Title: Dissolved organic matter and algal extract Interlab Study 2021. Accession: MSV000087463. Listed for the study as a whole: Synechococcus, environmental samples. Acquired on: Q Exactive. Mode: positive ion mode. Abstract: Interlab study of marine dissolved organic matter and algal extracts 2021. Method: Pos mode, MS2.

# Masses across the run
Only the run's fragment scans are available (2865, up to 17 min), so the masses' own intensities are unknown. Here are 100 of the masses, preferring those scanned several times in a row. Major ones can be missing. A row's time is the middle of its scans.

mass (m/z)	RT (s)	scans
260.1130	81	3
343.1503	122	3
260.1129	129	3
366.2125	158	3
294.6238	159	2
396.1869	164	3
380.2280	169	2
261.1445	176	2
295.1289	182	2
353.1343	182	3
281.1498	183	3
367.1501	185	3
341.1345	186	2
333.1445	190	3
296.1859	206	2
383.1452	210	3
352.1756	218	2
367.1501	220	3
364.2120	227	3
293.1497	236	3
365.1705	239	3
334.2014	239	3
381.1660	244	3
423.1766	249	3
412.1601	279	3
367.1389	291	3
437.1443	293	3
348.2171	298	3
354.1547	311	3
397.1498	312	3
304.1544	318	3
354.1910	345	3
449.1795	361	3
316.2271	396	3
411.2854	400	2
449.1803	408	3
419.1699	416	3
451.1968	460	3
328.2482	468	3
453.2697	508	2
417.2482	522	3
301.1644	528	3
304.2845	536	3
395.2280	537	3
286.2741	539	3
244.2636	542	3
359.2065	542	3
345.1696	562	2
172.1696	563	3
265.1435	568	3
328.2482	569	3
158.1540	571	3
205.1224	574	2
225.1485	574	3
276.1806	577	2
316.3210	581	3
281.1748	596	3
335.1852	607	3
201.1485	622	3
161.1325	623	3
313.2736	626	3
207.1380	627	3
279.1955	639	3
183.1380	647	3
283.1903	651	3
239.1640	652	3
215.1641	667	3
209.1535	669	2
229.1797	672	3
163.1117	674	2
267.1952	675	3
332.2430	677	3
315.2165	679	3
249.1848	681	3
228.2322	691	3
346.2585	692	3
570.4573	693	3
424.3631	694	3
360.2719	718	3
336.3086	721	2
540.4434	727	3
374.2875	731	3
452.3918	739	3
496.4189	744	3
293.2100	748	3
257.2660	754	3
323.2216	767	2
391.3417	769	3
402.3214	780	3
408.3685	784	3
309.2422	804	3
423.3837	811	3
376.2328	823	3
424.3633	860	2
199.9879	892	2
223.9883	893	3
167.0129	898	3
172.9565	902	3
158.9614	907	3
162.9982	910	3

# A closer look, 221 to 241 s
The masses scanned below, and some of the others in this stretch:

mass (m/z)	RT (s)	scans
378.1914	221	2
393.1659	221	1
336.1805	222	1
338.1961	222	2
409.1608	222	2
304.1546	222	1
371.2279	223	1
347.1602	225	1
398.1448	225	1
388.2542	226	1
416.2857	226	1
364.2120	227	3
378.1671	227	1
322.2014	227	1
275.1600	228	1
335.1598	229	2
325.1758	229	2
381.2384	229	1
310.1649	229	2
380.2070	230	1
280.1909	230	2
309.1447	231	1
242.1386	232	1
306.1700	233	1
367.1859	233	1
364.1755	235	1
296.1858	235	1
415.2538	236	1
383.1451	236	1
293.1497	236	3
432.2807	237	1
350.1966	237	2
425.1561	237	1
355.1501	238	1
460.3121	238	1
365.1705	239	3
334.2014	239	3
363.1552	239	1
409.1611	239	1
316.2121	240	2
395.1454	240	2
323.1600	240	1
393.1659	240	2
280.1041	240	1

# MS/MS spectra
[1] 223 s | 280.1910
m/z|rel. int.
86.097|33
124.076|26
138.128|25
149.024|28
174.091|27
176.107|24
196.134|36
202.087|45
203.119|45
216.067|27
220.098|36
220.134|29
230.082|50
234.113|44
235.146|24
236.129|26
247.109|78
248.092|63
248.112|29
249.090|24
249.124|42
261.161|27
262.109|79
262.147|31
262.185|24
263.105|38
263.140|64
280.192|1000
By mass alone: 138.128 C9H16N+, 124.076 C7H10NO+, 86.097 C5H12N+. Possible markers: 86.097 (leucine or isoleucine immonium).

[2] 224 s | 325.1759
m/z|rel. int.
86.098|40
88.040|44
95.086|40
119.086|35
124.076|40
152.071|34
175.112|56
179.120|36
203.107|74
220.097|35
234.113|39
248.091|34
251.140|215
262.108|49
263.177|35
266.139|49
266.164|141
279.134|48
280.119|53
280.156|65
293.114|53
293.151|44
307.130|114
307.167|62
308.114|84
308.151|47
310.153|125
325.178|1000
Tentative composition C16H25N2O5+.
Annotated peaks: 86.098 C5H12N+; 88.040 C3H6NO2+; 95.086 C7H11+; 119.086 C9H11+; 124.076 C7H10NO+; 152.071 C8H10NO2+ loss of C8H15NO3; 175.112 C12H15O+ loss of C4H10N2O4; 179.120 C10H15N2O+ loss of C6H10O4; 220.097 C12H14NO3+ loss of C4H11NO2; 251.140 C13H19N2O3+ loss of C3H6O2; 263.177 C15H23N2O2+ loss of CH2O3; 266.164 C14H22N2O3+•; 280.119 C14H18NO5+ loss of C2H7N; 280.156 C15H22NO4+ loss of CH3NO; 293.151 C15H21N2O4+ loss of CH4O; 307.167 C16H23N2O4+ loss of H2O; 308.151 C16H22NO5+ loss of NH3; 325.178 C16H25N2O5+ (precursor)

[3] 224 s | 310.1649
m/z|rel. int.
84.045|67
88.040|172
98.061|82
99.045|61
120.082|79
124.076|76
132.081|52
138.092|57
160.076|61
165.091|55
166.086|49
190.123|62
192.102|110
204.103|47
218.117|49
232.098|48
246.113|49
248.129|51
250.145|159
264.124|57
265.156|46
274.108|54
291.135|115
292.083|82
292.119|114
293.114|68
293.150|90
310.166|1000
Tentative composition C16H24NO5+.
Annotated peaks: 84.045 C4H6NO+; 88.040 C3H6NO2+; 98.061 C5H8NO+; 99.045 C5H7O2+; 120.082 C8H10N+ loss of C8H14O5; 124.076 C7H10NO+ loss of C9H14O4; 132.081 C9H10N+ loss of C7H14O5; 138.092 C8H12NO+ loss of C8H12O4; 160.076 C10H10NO+ loss of C6H14O4; 165.091 C10H13O2+ loss of C6H11NO3; 190.123 C12H16NO+ loss of C4H8O4; 192.102 C11H14NO2+ loss of C5H10O3; 204.103 C12H14NO2+ loss of C4H10O3; 232.098 C13H14NO3+; 248.129 C14H18NO3+ loss of C2H6O2; 250.145 C14H20NO3+ loss of C2H4O2; 310.166 C16H24NO5+ (precursor)

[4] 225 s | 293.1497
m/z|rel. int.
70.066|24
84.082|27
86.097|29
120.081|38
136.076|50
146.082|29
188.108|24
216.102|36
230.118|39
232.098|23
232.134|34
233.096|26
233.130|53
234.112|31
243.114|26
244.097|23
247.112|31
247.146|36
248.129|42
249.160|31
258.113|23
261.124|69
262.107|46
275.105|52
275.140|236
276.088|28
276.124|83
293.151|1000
The ion is C15H21N2O4+.
Chance of each structure for C15H20N2O4 [M+H]+: Epiderstatin, CC1CC(C)C(O)=NC1=CC(=O)CC1CC(=O)N=C(O)C1 (0.26); Fusarochromanone, CC1(C)CC(=O)c2c(ccc(C(=O)CC(N)CO)c2N)O1 (0.09); Bripiodionen, CC(C)C1OC(=C2C(=O)C(CC(N)=O)N=C2O)C=CC1C (0.06); something else (0.59)
Annotated peaks: 70.066 C4H8N+; 84.082 C5H10N+; 86.097 C5H12N+; 120.081 C8H10N+ loss of C7H11NO4; 136.076 C8H10NO+ loss of C7H11NO3; 146.082 C6H12NO3+ loss of C9H9NO; 188.108 C12H14NO+ loss of C3H7NO3; 230.118 C14H16NO2+ loss of CH5NO2; 232.098 C13H14NO3+ loss of C2H7NO; 232.134 C14H18NO2+ loss of CH3NO2; 233.130 C13H17N2O2+ loss of C2H4O2; 243.114 C14H15N2O2+; 247.146 C14H19N2O2+ loss of CH2O2; 258.113 C15H16NO3+ loss of H2O + NH3; 261.124 C14H17N2O3+ loss of CH4O; 275.140 C15H19N2O3+ loss of H2O; 276.124 C15H18NO4+ loss of NH3; 293.151 C15H21N2O4+ (precursor)

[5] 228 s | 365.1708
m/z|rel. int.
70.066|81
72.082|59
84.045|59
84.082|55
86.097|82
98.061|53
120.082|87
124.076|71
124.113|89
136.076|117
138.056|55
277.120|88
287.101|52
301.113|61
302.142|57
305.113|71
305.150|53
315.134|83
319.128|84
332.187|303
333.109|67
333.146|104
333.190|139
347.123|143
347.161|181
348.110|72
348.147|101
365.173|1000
Tentative composition C18H25N2O6+. A better scan would help confirm this.
Annotated peaks: 70.066 C4H8N+; 72.082 C4H10N+; 84.045 C4H6NO+; 84.082 C5H10N+; 86.097 C5H12N+; 98.061 C5H8NO+; 120.082 C8H10N+; 124.076 C7H10NO+; 124.113 C8H14N+; 136.076 C8H10NO+; 138.056 C7H8NO2+; 277.120 C14H17N2O4+ loss of C4H8O2; 302.142 C17H20NO4+ loss of CH5NO2; 333.146 C17H21N2O5+ loss of CH4O; 348.147 C18H22NO6+ loss of NH3; 365.173 C18H25N2O6+ (precursor)

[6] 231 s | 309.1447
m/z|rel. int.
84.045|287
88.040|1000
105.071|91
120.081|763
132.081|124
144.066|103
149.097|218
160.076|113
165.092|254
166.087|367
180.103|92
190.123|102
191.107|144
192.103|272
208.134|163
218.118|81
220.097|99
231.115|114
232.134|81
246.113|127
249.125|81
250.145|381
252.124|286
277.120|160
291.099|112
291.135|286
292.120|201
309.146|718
The ion is C15H21N2O5+.
Annotated peaks: 84.045 C4H6NO+; 88.040 C3H6NO2+; 105.071 C8H9+; 120.081 C8H10N+ loss of C7H11NO5; 132.081 C9H10N+ loss of C6H11NO5; 144.066 C6H10NO3+ loss of C9H11NO2; 149.097 C10H13O+ loss of C5H8N2O4; 160.076 C10H10NO+ loss of C5H11NO4; 165.092 C10H13O2+ loss of C5H8N2O3; 166.087 C9H12NO2+ loss of C6H9NO3; 180.103 C10H14NO2+ loss of C5H7NO3; 190.123 C12H16NO+ loss of C3H5NO4; 191.107 C12H15O2+ loss of C3H6N2O3; 192.103 C11H14NO2+ loss of C4H7NO3; 208.134 C12H18NO2+ loss of C3H3NO3; 218.118 C13H16NO2+ loss of C2H5NO3; 231.115 C13H15N2O2+ loss of C2H6O3; 232.134 C14H18NO2+ loss of CH3NO3; 249.125 C13H17N2O3+ loss of C2H4O2; 250.145 C14H20NO3+ loss of CHNO2; 252.124 C13H18NO4+ loss of C2H3NO; 277.120 C14H17N2O4+ loss of CH4O; 291.135 C15H19N2O4+ loss of H2O; 292.120 C15H18NO5+ loss of NH3; 309.146 C15H21N2O5+ (precursor)

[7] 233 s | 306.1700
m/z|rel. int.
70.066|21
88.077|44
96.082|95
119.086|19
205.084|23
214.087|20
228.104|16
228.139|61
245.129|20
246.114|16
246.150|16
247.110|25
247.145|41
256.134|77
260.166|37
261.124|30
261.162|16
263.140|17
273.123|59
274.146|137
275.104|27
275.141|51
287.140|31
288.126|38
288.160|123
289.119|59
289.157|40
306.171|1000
The ion is C17H24NO4+.
Annotated peaks: 70.066 C4H8N+; 88.077 C4H10NO+; 96.082 C6H10N+; 119.086 C9H11+ loss of C8H13NO4; 228.104 C14H14NO2+; 228.139 C15H18NO+ loss of C2H6O3; 246.114 C14H16NO3+ loss of C3H8O; 246.150 C15H20NO2+ loss of C2H4O2; 256.134 C16H18NO2+; 260.166 C16H22NO2+ loss of CH2O2; 274.146 C16H20NO3+ loss of CH4O; 288.160 C17H22NO3+ loss of H2O; 306.171 C17H24NO4+ (precursor)

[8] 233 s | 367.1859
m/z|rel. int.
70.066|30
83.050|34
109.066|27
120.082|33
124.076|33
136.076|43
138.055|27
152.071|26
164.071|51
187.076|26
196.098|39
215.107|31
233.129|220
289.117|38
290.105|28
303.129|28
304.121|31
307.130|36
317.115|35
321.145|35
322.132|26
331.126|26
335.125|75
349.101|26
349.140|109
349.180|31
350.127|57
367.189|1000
Tentative composition C18H27N2O6+. Another ion of the same compound would help confirm this.
Annotated peaks: 70.066 C4H8N+; 83.050 C5H7O+; 109.066 C7H9O+; 120.082 C8H10N+; 124.076 C7H10NO+; 136.076 C8H10NO+; 138.055 C7H8NO2+; 152.071 C8H10NO2+; 164.071 C9H10NO2+; 187.076 C12H11O2+ loss of C6H16N2O4; 196.098 C10H14NO3+ loss of C8H13NO3; 233.129 C13H17N2O2+ loss of C5H10O4; 290.105 C15H16NO5+; 304.121 C16H18NO5+; 307.130 C15H19N2O5+ loss of C3H8O; 367.189 C18H27N2O6+ (precursor)

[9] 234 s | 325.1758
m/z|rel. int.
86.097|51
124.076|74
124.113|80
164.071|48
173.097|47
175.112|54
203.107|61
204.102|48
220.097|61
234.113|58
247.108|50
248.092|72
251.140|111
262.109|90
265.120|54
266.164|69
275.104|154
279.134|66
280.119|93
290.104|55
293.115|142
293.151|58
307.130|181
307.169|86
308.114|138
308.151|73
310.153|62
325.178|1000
Tentative composition C16H25N2O5+. A better scan would help confirm this.
Annotated peaks: 86.097 C5H12N+; 124.076 C7H10NO+; 124.113 C8H14N+; 173.097 C12H13O+ loss of C4H12N2O4; 175.112 C12H15O+ loss of C4H10N2O4; 234.113 C13H16NO3+ loss of C3H9NO2; 251.140 C13H19N2O3+ loss of C3H6O2; 262.109 C14H16NO4+; 265.120 C13H17N2O4+ loss of C3H8O; 266.164 C14H22N2O3+•; 280.119 C14H18NO5+ loss of C2H7N; 293.151 C15H21N2O4+ loss of CH4O; 308.151 C16H22NO5+ loss of NH3; 325.178 C16H25N2O5+ (precursor)

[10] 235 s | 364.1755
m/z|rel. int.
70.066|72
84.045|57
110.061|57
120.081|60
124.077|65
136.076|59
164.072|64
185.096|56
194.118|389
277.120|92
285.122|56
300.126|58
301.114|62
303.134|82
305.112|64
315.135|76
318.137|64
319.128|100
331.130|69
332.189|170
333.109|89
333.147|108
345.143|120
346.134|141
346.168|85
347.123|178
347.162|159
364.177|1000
Tentative composition C19H26NO6+.

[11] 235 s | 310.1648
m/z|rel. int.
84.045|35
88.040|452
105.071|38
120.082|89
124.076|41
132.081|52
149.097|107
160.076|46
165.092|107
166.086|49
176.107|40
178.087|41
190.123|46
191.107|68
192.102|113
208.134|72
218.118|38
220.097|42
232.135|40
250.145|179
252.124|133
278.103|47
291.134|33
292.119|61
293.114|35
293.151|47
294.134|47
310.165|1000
The ion is C16H24NO5+.
Annotated peaks: 84.045 C4H6NO+; 88.040 C3H6NO2+; 105.071 C8H9+; 120.082 C8H10N+ loss of C8H14O5; 124.076 C7H10NO+ loss of C9H14O4; 132.081 C9H10N+ loss of C7H14O5; 149.097 C10H13O+ loss of C6H11NO4; 160.076 C10H10NO+ loss of C6H14O4; 165.092 C10H13O2+ loss of C6H11NO3; 176.107 C11H14NO+ loss of C5H10O4; 178.087 C10H12NO2+ loss of C6H12O3; 190.123 C12H16NO+ loss of C4H8O4; 191.107 C12H15O2+ loss of C4H9NO3; 192.102 C11H14NO2+ loss of C5H10O3; 208.134 C12H18NO2+ loss of C4H6O3; 220.097 C12H14NO3+ loss of C4H10O2; 232.135 C14H18NO2+ loss of C2H6O3; 250.145 C14H20NO3+ loss of C2H4O2; 252.124 C13H18NO4+ loss of C3H6O; 310.165 C16H24NO5+ (precursor)

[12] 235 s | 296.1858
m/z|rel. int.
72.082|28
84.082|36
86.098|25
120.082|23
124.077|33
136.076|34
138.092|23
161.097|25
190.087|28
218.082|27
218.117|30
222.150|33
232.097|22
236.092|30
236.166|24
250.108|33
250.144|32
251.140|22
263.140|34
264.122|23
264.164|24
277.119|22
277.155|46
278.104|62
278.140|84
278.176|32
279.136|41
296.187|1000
C16H26NO4+; most likely C16H25NO4 as [M+H]+. No structure assigned.

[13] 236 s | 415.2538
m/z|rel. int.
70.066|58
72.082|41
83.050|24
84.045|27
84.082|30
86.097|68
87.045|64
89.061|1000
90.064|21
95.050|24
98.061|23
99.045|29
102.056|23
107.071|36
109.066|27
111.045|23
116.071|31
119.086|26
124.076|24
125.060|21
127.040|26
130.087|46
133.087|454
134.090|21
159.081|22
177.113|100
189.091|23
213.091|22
Likely Nonaethylene glycol, OCCOCCOCCOCCOCCOCCOCCOCCOCCO (C18H38O10, [M+H]+). Class: Organooxygen compounds.
Chance of each structure for C18H38O10 [M+H]+: Nonaethylene glycol, OCCOCCOCCOCCOCCOCCOCCOCCOCCO (0.88); something else (0.12)
Annotated peaks: 87.045 C4H7O2+; 89.061 C4H9O2+; 177.113 C8H17O4+

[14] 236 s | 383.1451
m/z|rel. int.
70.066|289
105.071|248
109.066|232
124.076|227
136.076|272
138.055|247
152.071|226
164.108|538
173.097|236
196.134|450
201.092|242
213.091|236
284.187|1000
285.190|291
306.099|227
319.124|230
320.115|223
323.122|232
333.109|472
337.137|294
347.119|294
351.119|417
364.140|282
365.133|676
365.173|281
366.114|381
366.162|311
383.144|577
By mass alone: 173.097 C12H13O+, 164.108 C10H14NO+, 152.071 C8H10NO2+, 138.055 C7H8NO2+, 136.076 C8H10NO+, 124.076 C7H10NO+, 109.066 C7H9O+, 105.071 C8H9+. Possible markers: 136.076 (tyrosine immonium).

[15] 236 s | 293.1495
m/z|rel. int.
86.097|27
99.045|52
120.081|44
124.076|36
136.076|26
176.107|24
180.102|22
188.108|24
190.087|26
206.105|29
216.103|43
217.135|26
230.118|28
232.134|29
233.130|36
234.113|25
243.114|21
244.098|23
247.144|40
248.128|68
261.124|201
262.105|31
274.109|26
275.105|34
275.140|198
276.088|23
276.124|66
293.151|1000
C15H21N2O4+; most likely C15H20N2O4 as [M+H]+. No structure assigned.
Chance of each structure for C15H20N2O4 [M+H]+: Epiderstatin, CC1CC(C)C(O)=NC1=CC(=O)CC1CC(=O)N=C(O)C1 (0.19); Bripiodionen, CC(C)C1OC(=C2C(=O)C(CC(N)=O)N=C2O)C=CC1C (0.04); Fusarochromanone, CC1(C)CC(=O)c2c(ccc(C(=O)CC(N)CO)c2N)O1 (0.04); something else (0.73)
Annotated peaks: 86.097 C5H12N+; 99.045 C5H7O2+ loss of C10H14N2O2; 120.081 C8H10N+ loss of C7H11NO4; 124.076 C7H10NO+ loss of C8H11NO3; 136.076 C8H10NO+ loss of C7H11NO3; 180.102 C10H14NO2+ loss of C5H7NO2; 188.108 C12H14NO+ loss of C3H7NO3; 190.087 C11H12NO2+ loss of C4H9NO2; 216.103 C13H14NO2+ loss of C2H7NO2; 217.135 C13H17N2O+ loss of C2H4O3; 230.118 C14H16NO2+ loss of CH5NO2; 232.134 C14H18NO2+ loss of CH3NO2; 233.130 C13H17N2O2+ loss of C2H4O2; 243.114 C14H15N2O2+; 244.098 C14H14NO3+; 261.124 C14H17N2O3+ loss of CH4O; 293.151 C15H21N2O4+ (precursor)

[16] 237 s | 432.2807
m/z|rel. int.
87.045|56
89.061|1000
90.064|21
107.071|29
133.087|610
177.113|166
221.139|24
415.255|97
Appears at about the same time as scan 13, and the two masses fit one molecule, C18H38O10, as [M+H]+ there and [M+NH4]+ here. Likely Nonaethylene glycol, OCCOCCOCCOCCOCCOCCOCCOCCOCCO (C18H38O10, [M+NH4]+). Class: Organooxygen compounds.
Chance of each structure for C18H38O10 [M+NH4]+: Nonaethylene glycol, OCCOCCOCCOCCOCCOCCOCCOCCOCCO (0.88); something else (0.12)
Annotated peaks: 87.045 C4H7O2+; 89.061 C4H9O2+; 177.113 C8H17O4+

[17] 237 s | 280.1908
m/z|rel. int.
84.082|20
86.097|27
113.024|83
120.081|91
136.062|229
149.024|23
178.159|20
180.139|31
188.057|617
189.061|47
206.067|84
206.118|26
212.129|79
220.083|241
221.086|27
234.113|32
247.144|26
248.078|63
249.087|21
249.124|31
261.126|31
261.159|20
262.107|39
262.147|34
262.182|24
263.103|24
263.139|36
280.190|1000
Neutral losses: C5H8 to 212.129. By mass alone: 120.081 C8H10N+, 113.024 C5H5O3+.

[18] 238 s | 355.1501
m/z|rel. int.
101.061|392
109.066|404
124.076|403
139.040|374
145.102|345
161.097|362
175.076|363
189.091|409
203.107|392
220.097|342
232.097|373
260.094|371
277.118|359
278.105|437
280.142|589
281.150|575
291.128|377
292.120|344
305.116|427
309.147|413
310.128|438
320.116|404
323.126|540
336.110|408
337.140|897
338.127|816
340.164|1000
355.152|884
Tentative composition C16H23N2O7+.
Annotated peaks: 101.061 C5H9O2+; 109.066 C7H9O+; 124.076 C7H10NO+; 139.040 C7H7O3+; 161.097 C11H13O+ loss of C5H10N2O6; 175.076 C11H11O2+ loss of C5H12N2O5; 260.094 C14H14NO4+; 278.105 C14H16NO5+ loss of C2H7NO2; 292.120 C15H18NO5+ loss of CH5NO2; 305.116 C15H17N2O5+; 309.147 C15H21N2O5+ loss of CH2O2; 320.116 C16H18NO6+ loss of H2O + NH3; 323.126 C15H19N2O6+ loss of CH4O; 338.127 C16H20NO7+ loss of NH3; 355.152 C16H23N2O7+ (precursor)

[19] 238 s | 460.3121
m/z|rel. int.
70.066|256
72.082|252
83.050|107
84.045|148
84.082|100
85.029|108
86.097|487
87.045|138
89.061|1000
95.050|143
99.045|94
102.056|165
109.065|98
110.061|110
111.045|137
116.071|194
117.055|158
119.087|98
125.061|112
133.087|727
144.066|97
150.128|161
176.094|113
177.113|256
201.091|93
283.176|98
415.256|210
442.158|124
By mass alone: 150.128 C10H16N+, 125.061 C7H9O2+, 119.087 C9H11+, 117.055 C5H9O3+, 116.071 C5H10NO2+, 111.045 C6H7O2+, 110.061 C6H8NO+, 109.065 C7H9O+, 102.056 C4H8NO2+, 99.045 C5H7O2+, 95.050 C6H7O+, 89.061 C4H9O2+, 86.097 C5H12N+, 85.029 C4H5O2+. Possible markers: 89.061 (polyethylene glycol unit), 86.097 (leucine or isoleucine immonium).

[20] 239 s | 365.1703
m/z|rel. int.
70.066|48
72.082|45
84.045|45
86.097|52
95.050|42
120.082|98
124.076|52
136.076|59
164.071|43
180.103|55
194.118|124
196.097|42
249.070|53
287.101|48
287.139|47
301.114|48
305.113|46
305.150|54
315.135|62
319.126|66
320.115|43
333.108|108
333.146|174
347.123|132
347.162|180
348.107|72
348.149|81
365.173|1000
C18H25N2O6+; most likely C18H24N2O6 as [M+H]+. No structure assigned.
Annotated peaks: 70.066 C4H8N+; 72.082 C4H10N+; 84.045 C4H6NO+; 86.097 C5H12N+; 95.050 C6H7O+; 120.082 C8H10N+; 124.076 C7H10NO+; 136.076 C8H10NO+; 164.071 C9H10NO2+; 180.103 C10H14NO2+ loss of C8H11NO4; 194.118 C11H16NO2+ loss of C7H9NO4; 196.097 C10H14NO3+ loss of C8H11NO3; 287.139 C13H21NO6+•; 320.115 C16H18NO6+ loss of C2H7N; 333.146 C17H21N2O5+ loss of CH4O; 347.162 C18H23N2O5+ loss of H2O; 365.173 C18H25N2O6+ (precursor)

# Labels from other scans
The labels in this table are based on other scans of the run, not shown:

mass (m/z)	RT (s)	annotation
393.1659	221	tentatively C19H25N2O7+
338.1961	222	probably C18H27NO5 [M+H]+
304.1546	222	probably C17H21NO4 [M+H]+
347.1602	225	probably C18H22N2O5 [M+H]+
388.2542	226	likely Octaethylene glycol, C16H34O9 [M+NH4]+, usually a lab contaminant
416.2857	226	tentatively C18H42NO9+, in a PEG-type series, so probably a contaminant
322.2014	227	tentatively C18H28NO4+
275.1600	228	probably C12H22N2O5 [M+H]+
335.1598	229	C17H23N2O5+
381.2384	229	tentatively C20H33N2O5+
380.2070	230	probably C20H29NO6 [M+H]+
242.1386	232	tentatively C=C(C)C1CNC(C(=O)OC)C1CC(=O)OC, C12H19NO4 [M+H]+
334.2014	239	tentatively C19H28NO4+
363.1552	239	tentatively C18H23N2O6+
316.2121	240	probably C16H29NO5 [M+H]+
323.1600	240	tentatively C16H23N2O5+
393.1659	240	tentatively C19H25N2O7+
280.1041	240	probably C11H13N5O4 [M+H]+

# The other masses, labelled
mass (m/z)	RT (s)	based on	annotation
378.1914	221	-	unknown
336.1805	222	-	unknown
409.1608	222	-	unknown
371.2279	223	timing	probably [M+H]+ of the molecule that gives 388.2542 (likely Octaethylene glycol), usually a lab contaminant
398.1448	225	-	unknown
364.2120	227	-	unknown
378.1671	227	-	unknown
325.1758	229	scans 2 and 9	tentatively C16H25N2O5+
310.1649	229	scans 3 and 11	tentatively C16H24NO5+
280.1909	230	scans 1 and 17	unknown
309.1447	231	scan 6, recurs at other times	C15H21N2O5+ (perhaps background, or a peak's tail)
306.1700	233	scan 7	C17H24NO4+
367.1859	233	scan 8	tentatively C18H27N2O6+
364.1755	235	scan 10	tentatively C19H26NO6+
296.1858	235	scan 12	probably C16H25NO4 [M+H]+
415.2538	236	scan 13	likely Nonaethylene glycol, C18H38O10 [M+H]+, usually a lab contaminant
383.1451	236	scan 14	unknown
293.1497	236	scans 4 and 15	probably C15H20N2O4 [M+H]+
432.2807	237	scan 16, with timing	probably [M+NH4]+ of the molecule that gives 415.2538 (likely Nonaethylene glycol), usually a lab contaminant
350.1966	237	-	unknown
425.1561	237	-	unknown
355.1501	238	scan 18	tentatively C16H23N2O7+
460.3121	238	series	likely a PEG-type polymer or detergent, in a series with steps of C2H4O
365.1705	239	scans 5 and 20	probably C18H24N2O6 [M+H]+
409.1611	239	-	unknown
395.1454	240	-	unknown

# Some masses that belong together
- At 226 s, 2 masses probably come from one molecule, likely Octaethylene glycol (C16H34O9), usually a lab contaminant: 388.2542 [M+NH4]+ and 371.2279 [M+H]+.
- At 236 s, 2 masses probably come from one molecule, likely Nonaethylene glycol (C18H38O10), usually a lab contaminant: 415.2538 [M+H]+ and 432.2807 [M+NH4]+.